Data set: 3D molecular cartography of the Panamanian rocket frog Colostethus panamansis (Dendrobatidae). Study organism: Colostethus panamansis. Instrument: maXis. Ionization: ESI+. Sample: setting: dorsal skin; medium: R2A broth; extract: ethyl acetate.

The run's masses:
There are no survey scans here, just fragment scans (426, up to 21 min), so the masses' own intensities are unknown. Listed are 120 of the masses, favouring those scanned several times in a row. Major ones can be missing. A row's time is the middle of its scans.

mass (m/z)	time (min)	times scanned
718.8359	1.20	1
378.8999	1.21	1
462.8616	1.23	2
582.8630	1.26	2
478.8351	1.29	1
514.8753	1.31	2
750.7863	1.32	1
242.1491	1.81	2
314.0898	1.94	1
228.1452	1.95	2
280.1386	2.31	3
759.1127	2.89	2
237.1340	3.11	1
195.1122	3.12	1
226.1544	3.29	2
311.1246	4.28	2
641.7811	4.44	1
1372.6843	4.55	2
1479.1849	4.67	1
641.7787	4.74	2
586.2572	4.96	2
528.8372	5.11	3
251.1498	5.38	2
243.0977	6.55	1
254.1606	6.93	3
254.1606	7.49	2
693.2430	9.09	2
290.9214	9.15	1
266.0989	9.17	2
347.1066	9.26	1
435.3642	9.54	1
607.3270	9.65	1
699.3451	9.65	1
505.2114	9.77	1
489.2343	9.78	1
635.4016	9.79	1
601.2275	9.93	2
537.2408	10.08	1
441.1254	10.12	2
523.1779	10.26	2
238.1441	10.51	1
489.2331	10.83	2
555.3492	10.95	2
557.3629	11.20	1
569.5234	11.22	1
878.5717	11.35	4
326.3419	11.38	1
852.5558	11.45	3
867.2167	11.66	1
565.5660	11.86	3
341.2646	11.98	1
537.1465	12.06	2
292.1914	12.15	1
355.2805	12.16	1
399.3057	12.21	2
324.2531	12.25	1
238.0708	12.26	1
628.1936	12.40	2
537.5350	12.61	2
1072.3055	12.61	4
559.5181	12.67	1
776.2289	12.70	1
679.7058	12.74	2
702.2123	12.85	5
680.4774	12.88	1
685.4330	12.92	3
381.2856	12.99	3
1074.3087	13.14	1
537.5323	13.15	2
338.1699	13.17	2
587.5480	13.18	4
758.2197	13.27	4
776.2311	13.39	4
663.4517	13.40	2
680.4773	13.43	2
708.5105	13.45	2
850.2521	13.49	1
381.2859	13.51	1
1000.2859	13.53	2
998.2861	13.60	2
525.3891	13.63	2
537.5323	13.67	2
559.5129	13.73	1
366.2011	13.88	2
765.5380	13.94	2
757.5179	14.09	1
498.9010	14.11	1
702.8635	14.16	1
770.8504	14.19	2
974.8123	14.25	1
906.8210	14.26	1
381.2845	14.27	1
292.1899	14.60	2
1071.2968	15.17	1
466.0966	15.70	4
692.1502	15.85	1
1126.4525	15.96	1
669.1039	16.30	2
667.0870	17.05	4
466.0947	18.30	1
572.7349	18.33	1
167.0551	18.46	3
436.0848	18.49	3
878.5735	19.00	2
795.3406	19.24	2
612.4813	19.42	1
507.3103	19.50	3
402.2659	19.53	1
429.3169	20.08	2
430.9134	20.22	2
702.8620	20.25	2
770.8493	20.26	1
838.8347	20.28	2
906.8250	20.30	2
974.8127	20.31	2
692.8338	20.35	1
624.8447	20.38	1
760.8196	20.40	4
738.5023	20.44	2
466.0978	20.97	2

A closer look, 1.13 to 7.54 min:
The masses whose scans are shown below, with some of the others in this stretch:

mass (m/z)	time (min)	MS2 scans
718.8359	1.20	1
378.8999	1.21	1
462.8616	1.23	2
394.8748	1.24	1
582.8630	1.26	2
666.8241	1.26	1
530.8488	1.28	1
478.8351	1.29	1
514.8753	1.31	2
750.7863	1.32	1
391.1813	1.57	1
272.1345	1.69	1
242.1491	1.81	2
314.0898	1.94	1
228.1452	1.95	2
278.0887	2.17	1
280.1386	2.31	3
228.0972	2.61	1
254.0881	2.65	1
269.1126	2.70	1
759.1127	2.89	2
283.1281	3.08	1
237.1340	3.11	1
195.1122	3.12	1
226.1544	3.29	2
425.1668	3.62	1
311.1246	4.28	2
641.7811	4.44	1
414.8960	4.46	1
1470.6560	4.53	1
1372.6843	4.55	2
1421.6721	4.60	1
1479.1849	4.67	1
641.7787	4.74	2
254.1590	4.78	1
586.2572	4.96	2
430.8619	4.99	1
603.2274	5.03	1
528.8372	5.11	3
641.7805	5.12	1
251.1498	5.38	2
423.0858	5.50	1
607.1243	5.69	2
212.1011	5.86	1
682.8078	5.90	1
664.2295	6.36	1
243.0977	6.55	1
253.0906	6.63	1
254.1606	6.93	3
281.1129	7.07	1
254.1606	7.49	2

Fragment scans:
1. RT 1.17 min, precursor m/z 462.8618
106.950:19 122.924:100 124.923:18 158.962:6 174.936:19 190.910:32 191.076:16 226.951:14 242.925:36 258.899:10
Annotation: Likely inorganic or metal-containing ion. (p = 0.80)

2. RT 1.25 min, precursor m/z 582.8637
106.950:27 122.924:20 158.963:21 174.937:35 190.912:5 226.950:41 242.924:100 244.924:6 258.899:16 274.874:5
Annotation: Likely inorganic or metal-containing ion. (p = 0.80)

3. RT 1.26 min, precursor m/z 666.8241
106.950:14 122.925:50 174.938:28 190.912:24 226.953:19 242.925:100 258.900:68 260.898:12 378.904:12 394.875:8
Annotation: Likely inorganic or metal-containing ion. (p = 0.80)

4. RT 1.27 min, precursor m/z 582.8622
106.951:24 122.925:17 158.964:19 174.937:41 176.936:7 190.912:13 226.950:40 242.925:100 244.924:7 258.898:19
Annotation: Likely inorganic or metal-containing ion. (p = 0.80)

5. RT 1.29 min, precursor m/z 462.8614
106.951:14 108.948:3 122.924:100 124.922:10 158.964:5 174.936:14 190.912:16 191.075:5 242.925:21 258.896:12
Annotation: Likely inorganic or metal-containing ion. (p = 0.80)

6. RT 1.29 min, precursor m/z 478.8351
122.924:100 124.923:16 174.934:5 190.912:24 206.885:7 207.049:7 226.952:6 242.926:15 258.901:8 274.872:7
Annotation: Likely inorganic or metal-containing ion. (p = 0.80)

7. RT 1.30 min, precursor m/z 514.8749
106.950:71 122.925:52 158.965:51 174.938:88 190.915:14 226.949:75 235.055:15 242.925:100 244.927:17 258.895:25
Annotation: Likely inorganic or metal-containing ion. (p = 0.80)

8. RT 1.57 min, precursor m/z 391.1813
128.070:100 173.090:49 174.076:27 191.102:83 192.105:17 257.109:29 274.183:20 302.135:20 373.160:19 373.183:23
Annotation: Tentative composition C15H27N4O8+. (p = 0.67).
Ranked candidates for C15H26N4O8 [M+H]+:
alanyl-gamma-glutamyl-meso-diaminopimelic acid, CC(N)C(=O)NC(CCC(=O)NC(CCCC(N)C(=O)O)C(=O)O)C(=O)O, p=0.48
not listed, p=0.52
Peak assignments:
m/z 128.070 C6H10NO2+
m/z 173.090 C7H13N2O3+
m/z 174.076 C7H12NO4+
m/z 191.102 C7H15N2O4+
m/z 257.109 C6H17N4O7+
m/z 302.135 C12H20N3O6+ (loss of C3H7NO2)

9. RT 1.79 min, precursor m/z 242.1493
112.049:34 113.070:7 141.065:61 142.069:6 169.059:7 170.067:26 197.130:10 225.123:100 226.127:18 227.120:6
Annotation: Tentative composition C11H20N3O3+. (p = 0.82).
Ranked candidates for C11H19N3O3 [M+H]+:
NCCCCC1NC(=O)C2CC(O)CN2C1=O (in silico), p=0.11
CC(C)CC1NC(=O)C(CCC(N)=O)NC1=O, p=0.08
not listed, p=0.81
Peak assignments:
m/z 112.049 C4H6N3O+
m/z 113.070 C5H9N2O+
m/z 141.065 C6H9N2O2+
m/z 169.059 C7H9N2O3+ (loss of C4H11N)
m/z 197.130 C10H17N2O2+ (loss of CH3NO)
m/z 225.123 C11H17N2O3+ (loss of NH3)

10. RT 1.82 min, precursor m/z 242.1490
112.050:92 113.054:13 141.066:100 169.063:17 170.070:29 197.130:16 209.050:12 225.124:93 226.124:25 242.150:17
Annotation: Tentative composition C11H20N3O3+. A better scan would help confirm this. (p = 0.81).
Ranked candidates for C11H19N3O3 [M+H]+:
NCCCCC1NC(=O)C2CC(O)CN2C1=O (in silico), p=0.08
CC(C)CC1NC(=O)C(CCC(N)=O)NC1=O, p=0.06
not listed, p=0.86
Peak assignments:
m/z 112.050 C4H6N3O+
m/z 141.066 C6H9N2O2+
m/z 169.063 C7H9N2O3+ (loss of C4H11N)
m/z 197.130 C10H17N2O2+ (loss of CH3NO)
m/z 225.124 C11H17N2O3+ (loss of NH3)
m/z 242.150 precursor

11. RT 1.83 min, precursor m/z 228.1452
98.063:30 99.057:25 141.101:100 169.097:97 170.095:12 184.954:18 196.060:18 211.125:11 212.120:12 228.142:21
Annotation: Tentative composition C9H18N5O2+. This spectrum alone may not be enough to confirm it. (p = 0.65).
Ranked candidates for C9H17N5O2 [M+H]+:
CC1NC(=O)C(CCCNC(=N)N)NC1=O (in silico), p=0.10
not listed, p=0.90
Peak assignments:
m/z 99.057 C4H7N2O+
m/z 141.101 C7H13N2O+ (loss of C2H5N3O)
m/z 169.097 C8H13N2O2+ (loss of CH5N3)

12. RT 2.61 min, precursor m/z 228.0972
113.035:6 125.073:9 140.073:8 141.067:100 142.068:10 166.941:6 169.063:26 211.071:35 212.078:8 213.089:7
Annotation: Tentative composition C9H14N3O4+. (p = 0.54).
Peak assignments:
m/z 113.035 C4H5N2O2+
m/z 125.073 C6H9N2O+
m/z 141.067 C6H9N2O2+ (loss of C3H5NO2)
m/z 169.063 C7H9N2O3+ (loss of C2H5NO)
m/z 211.071 C9H11N2O4+ (loss of NH3)

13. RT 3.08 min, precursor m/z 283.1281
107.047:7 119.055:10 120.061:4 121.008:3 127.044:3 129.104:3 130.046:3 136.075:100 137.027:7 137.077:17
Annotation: Tentative composition C13H19N2O5+. (p = 0.57).
Ranked candidates for C13H18N2O5 [M+H]+:
tyrosylthreonine, CC(O)C(NC(=O)C(N)Cc1ccc(O)cc1)C(=O)O, p=0.08
NC(Cc1ccc(O)cc1)C(=O)NC(CCO)C(=O)O (in silico), p=0.05
Thr-Tyr, CC(O)C(N)C(=O)NC(Cc1ccc(O)cc1)C(=O)O, p=0.04
not listed, p=0.83
Peak assignments:
m/z 107.047 C2H7N2O3+
m/z 136.075 C8H10NO+

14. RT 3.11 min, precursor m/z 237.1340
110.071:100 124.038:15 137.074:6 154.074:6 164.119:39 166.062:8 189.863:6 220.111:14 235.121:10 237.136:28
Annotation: C11H17N4O2+; most likely C11H16N4O2 as [M+H]+. No structure assigned. (p = 0.76).
Peak assignments:
m/z 110.071 C5H8N3+
m/z 124.038 C6H6NO2+
m/z 164.119 C9H14N3+ (loss of C2H3NO2)
m/z 166.062 C7H8N3O2+ (loss of C4H9N)
m/z 220.111 C11H14N3O2+ (loss of NH3)
m/z 237.136 precursor

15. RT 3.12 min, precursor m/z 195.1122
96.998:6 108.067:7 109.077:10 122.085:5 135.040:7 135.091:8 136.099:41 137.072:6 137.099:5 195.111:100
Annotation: Tentative composition C10H15N2O2+. (p = 0.76).
Peak assignments:
m/z 109.077 C6H9N2+ (loss of C4H6O2)
m/z 135.091 C8H11N2+ (loss of C2H4O2)
m/z 137.072 C7H9N2O+ (loss of C3H6O)
m/z 195.111 precursor

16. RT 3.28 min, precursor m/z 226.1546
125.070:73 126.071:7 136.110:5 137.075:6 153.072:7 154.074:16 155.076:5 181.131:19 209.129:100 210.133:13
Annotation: C11H20N3O2+; most likely C11H19N3O2 as [M+H]+. No structure assigned. A better scan would help confirm this. (p = 0.79).
Peak assignments:
m/z 125.070 C6H9N2O+
m/z 209.129 C11H17N2O2+ (loss of NH3)

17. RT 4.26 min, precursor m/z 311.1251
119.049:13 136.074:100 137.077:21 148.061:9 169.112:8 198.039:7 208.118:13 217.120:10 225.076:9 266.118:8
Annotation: C14H19N2O6+; most likely C14H18N2O6 as [M+H]+. No structure assigned. (p = 0.74). Likely class: Carboxylic acids and derivatives.
Ranked candidates for C14H18N2O6 [M+H]+:
tyrosylglutamic acid, NC(Cc1ccc(O)cc1)C(=O)NC(CCC(=O)O)C(=O)O, p=0.38
COC(=O)C(Cc1ccc(O)cc1)NC(=O)C(N)CC(=O)O, p=0.04
not listed, p=0.58
Peak assignments:
m/z 119.049 C8H7O+
m/z 148.061 C5H10NO4+
m/z 198.039 C8H8NO5+
m/z 225.076 C11H13O5+ (loss of C3H6N2O)

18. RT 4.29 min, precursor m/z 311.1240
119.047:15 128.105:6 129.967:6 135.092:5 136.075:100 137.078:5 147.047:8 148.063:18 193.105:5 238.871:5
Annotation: [M+H]+ of C14H18N2O6; a weak lead is tyrosylglutamic acid, NC(Cc1ccc(O)cc1)C(=O)NC(CCC(=O)O)C(=O)O or something close to it. (p = 0.52). Likely class: Carboxylic acids and derivatives.
Ranked candidates for C14H18N2O6 [M+H]+:
tyrosylglutamic acid, NC(Cc1ccc(O)cc1)C(=O)NC(CCC(=O)O)C(=O)O, p=0.38
not listed, p=0.62
Peak assignments:
m/z 128.105 C7H14NO+
m/z 135.092 C8H11N2+
m/z 136.075 C8H10NO+

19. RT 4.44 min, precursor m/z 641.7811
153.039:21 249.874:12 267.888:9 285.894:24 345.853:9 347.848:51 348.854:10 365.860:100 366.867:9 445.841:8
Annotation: Likely inorganic or metal-containing ion. (p = 0.80)

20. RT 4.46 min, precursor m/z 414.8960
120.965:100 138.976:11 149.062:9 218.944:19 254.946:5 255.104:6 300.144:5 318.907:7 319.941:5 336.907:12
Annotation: Likely inorganic or metal-containing ion. (p = 0.80)

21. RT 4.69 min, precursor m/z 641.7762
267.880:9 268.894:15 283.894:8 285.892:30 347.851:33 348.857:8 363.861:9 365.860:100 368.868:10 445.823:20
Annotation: Likely inorganic or metal-containing ion. (p = 0.80)

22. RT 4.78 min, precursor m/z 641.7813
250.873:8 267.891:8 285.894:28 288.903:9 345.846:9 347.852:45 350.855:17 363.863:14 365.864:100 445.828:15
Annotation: Likely inorganic or metal-containing ion. (p = 0.80)

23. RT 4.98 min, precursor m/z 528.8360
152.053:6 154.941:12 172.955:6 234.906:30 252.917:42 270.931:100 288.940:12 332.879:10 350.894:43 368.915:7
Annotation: Likely inorganic or metal-containing ion. (p = 0.80)

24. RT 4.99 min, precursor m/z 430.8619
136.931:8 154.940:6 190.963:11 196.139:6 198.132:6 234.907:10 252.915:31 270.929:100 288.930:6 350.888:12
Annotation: Likely inorganic or metal-containing ion. A better scan would help confirm this. (p = 0.60)

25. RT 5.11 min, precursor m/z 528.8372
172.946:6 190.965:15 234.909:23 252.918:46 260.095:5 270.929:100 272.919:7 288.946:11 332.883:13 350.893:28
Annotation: Likely inorganic or metal-containing ion. (p = 0.80)

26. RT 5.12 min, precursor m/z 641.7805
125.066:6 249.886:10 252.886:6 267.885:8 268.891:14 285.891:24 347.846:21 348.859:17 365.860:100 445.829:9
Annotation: Likely inorganic or metal-containing ion. A better scan would help confirm this. (p = 0.63)

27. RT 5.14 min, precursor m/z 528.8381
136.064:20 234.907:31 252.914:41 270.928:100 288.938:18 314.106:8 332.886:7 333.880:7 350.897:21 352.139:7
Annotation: Likely inorganic or metal-containing ion. (p = 0.80)

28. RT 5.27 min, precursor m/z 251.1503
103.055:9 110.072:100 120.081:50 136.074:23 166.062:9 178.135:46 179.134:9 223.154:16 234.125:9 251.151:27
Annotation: Tentative composition C12H19N4O2+. (p = 0.81). Likely class: Carboxylic acids and derivatives.
Peak assignments:
m/z 103.055 C8H7+
m/z 110.072 C5H8N3+
m/z 120.081 C8H10N+
m/z 166.062 C7H8N3O2+ (loss of C5H11N)
m/z 178.135 C10H16N3+ (loss of C2H3NO2)
m/z 223.154 C11H19N4O+ (loss of CO)
m/z 234.125 C12H16N3O2+ (loss of NH3)
m/z 251.151 precursor

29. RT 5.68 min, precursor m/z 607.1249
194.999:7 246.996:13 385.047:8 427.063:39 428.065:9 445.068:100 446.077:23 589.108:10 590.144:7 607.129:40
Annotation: Tentative composition C18H33NaO19P+.

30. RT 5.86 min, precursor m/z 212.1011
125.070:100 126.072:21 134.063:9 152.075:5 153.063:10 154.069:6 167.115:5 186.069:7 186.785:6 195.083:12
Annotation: Tentative composition C9H14N3O3+. A better scan would help confirm this. (p = 0.73).
Peak assignments:
m/z 125.070 C6H9N2O+ (loss of C3H5NO2)

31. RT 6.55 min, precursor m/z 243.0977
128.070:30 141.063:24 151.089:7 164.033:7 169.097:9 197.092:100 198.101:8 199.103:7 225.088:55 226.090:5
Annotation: C10H15N2O5+; most likely C10H14N2O5 as [M+H]+. No structure assigned. (p = 0.91).
Ranked candidates for C10H14N2O5 [M+H]+:
O=C(O)CCC1NC(=O)C2CC(O)CN2C1=O (in silico), p=0.13
O=C(O)C(O)CC1NC(=O)C2CCCN2C1=O (in silico), p=0.03
not listed, p=0.84
Peak assignments:
m/z 128.070 C6H10NO2+
m/z 164.033 C8H6NO3+
m/z 169.097 C8H13N2O2+ (loss of C2H2O3)
m/z 197.092 C9H13N2O3+ (loss of CH2O2)
m/z 225.088 C10H13N2O4+ (loss of H2O)

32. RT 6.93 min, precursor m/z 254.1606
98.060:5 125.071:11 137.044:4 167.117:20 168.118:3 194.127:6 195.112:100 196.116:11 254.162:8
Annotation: C11H20N5O2+; most likely C11H19N5O2 as [M+H]+. No structure assigned. (p = 0.96). Likely class: Carboxylic acids and derivatives.
Ranked candidates for C11H19N5O2 [M+H]+:
Verpacamide A, NC(N)=NCCCC1NC(=O)C2CCCN2C1=O, p=0.35
not listed, p=0.65
Peak assignments:
m/z 98.060 C5H8NO+
m/z 125.071 C6H9N2O+
m/z 167.117 C9H15N2O+ (loss of C2H5N3O)
m/z 194.127 C10H16N3O+ (loss of CH4N2O)
m/z 195.112 C10H15N2O2+ (loss of CH5N3)
m/z 254.162 precursor

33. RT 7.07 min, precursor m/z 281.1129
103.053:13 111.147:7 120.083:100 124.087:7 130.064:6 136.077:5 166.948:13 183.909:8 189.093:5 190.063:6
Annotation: C13H17N2O5+; most likely C13H16N2O5 as [M+H]+. No structure assigned. (p = 0.93). Likely class: Carboxylic acids and derivatives.
Ranked candidates for C13H16N2O5 [M+H]+:
H-phe-asp-oh, NC(Cc1ccccc1)C(=O)NC(CC(=O)O)C(=O)O, p=0.23
Asp-Phe, NC(CC(=O)O)C(=O)NC(Cc1ccccc1)C(=O)O, p=0.04
CC(NC(=O)NC(Cc1ccccc1)C(=O)O)C(=O)O (in silico), p=0.03
not listed, p=0.70
Peak assignments:
m/z 103.053 C8H7+
m/z 120.083 C8H10N+
m/z 130.064 C9H8N+
m/z 136.077 C8H10NO+
m/z 189.093 C12H13O2+ (loss of CH4N2O3)

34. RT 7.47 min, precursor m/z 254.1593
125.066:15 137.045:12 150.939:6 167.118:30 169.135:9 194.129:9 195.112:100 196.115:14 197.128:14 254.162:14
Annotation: [M+H]+ of C11H19N5O2; a weak lead is Verpacamide A, NC(N)=NCCCC1NC(=O)C2CCCN2C1=O or something close to it. A better scan would help confirm this. (p = 0.57).
Peak assignments:
m/z 137.045 C5H5N4O+
m/z 167.118 C9H15N2O+ (loss of C2H5N3O)
m/z 169.135 C9H17N2O+ (loss of C2H3N3O)
m/z 194.129 C10H16N3O+ (loss of CH4N2O)
m/z 195.112 C10H15N2O2+ (loss of CH5N3)
m/z 197.128 C10H17N2O2+ (loss of CH3N3)
m/z 254.162 precursor

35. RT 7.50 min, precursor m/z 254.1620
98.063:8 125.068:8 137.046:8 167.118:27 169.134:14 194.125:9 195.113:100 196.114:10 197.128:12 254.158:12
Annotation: [M+H]+ of C11H19N5O2; a weak lead is Verpacamide A, NC(N)=NCCCC1NC(=O)C2CCCN2C1=O or something close to it. (p = 0.60).
Peak assignments:
m/z 137.046 C5H5N4O+
m/z 167.118 C9H15N2O+ (loss of C2H5N3O)
m/z 169.134 C9H17N2O+ (loss of C2H3N3O)
m/z 195.113 C10H15N2O2+ (loss of CH5N3)
m/z 197.128 C10H17N2O2+ (loss of CH3N3)
m/z 254.158 precursor

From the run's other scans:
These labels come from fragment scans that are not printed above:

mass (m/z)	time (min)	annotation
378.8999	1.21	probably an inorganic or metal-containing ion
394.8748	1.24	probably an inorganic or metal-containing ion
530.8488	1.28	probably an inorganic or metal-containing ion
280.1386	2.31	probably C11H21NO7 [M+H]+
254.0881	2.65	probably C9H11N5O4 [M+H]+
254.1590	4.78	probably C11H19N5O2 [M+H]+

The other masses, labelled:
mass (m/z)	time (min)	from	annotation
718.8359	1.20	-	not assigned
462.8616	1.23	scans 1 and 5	probably an inorganic or metal-containing ion
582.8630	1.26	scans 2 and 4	probably an inorganic or metal-containing ion
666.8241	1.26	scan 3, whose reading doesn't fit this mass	not assigned
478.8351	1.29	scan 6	probably an inorganic or metal-containing ion
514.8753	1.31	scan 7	probably an inorganic or metal-containing ion
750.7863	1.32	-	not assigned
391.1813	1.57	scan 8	tentatively C15H27N4O8+
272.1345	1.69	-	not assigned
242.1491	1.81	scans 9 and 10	tentatively C11H20N3O3+
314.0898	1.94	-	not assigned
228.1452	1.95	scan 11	tentatively C9H18N5O2+
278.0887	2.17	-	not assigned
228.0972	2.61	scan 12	tentatively C9H14N3O4+
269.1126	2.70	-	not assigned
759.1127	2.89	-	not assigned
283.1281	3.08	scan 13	tentatively C13H19N2O5+
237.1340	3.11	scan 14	probably C11H16N4O2 [M+H]+
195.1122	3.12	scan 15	tentatively C10H15N2O2+
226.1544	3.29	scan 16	probably C11H19N3O2 [M+H]+
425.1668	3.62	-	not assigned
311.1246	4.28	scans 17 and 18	tentatively tyrosylglutamic acid or an isomer, C14H18N2O6 [M+H]+
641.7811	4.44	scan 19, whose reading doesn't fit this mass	not assigned
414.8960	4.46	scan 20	probably an inorganic or metal-containing ion
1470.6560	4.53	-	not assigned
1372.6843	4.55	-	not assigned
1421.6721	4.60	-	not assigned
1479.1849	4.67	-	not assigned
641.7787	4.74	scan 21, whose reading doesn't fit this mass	not assigned
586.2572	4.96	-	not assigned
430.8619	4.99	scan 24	probably an inorganic or metal-containing ion
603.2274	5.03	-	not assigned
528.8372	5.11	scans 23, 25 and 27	probably an inorganic or metal-containing ion
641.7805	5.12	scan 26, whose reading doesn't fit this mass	not assigned
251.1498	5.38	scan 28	tentatively C12H19N4O2+
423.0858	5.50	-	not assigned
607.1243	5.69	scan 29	tentatively C18H33NaO19P+
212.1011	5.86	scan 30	tentatively C9H14N3O3+
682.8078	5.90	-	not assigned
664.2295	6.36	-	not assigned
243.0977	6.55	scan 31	probably C10H14N2O5 [M+H]+
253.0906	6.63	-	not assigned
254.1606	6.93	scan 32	probably C11H19N5O2 [M+H]+
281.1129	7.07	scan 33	probably C13H16N2O5 [M+H]+
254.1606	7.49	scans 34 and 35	tentatively Verpacamide A or an isomer, C11H19N5O2 [M+H]+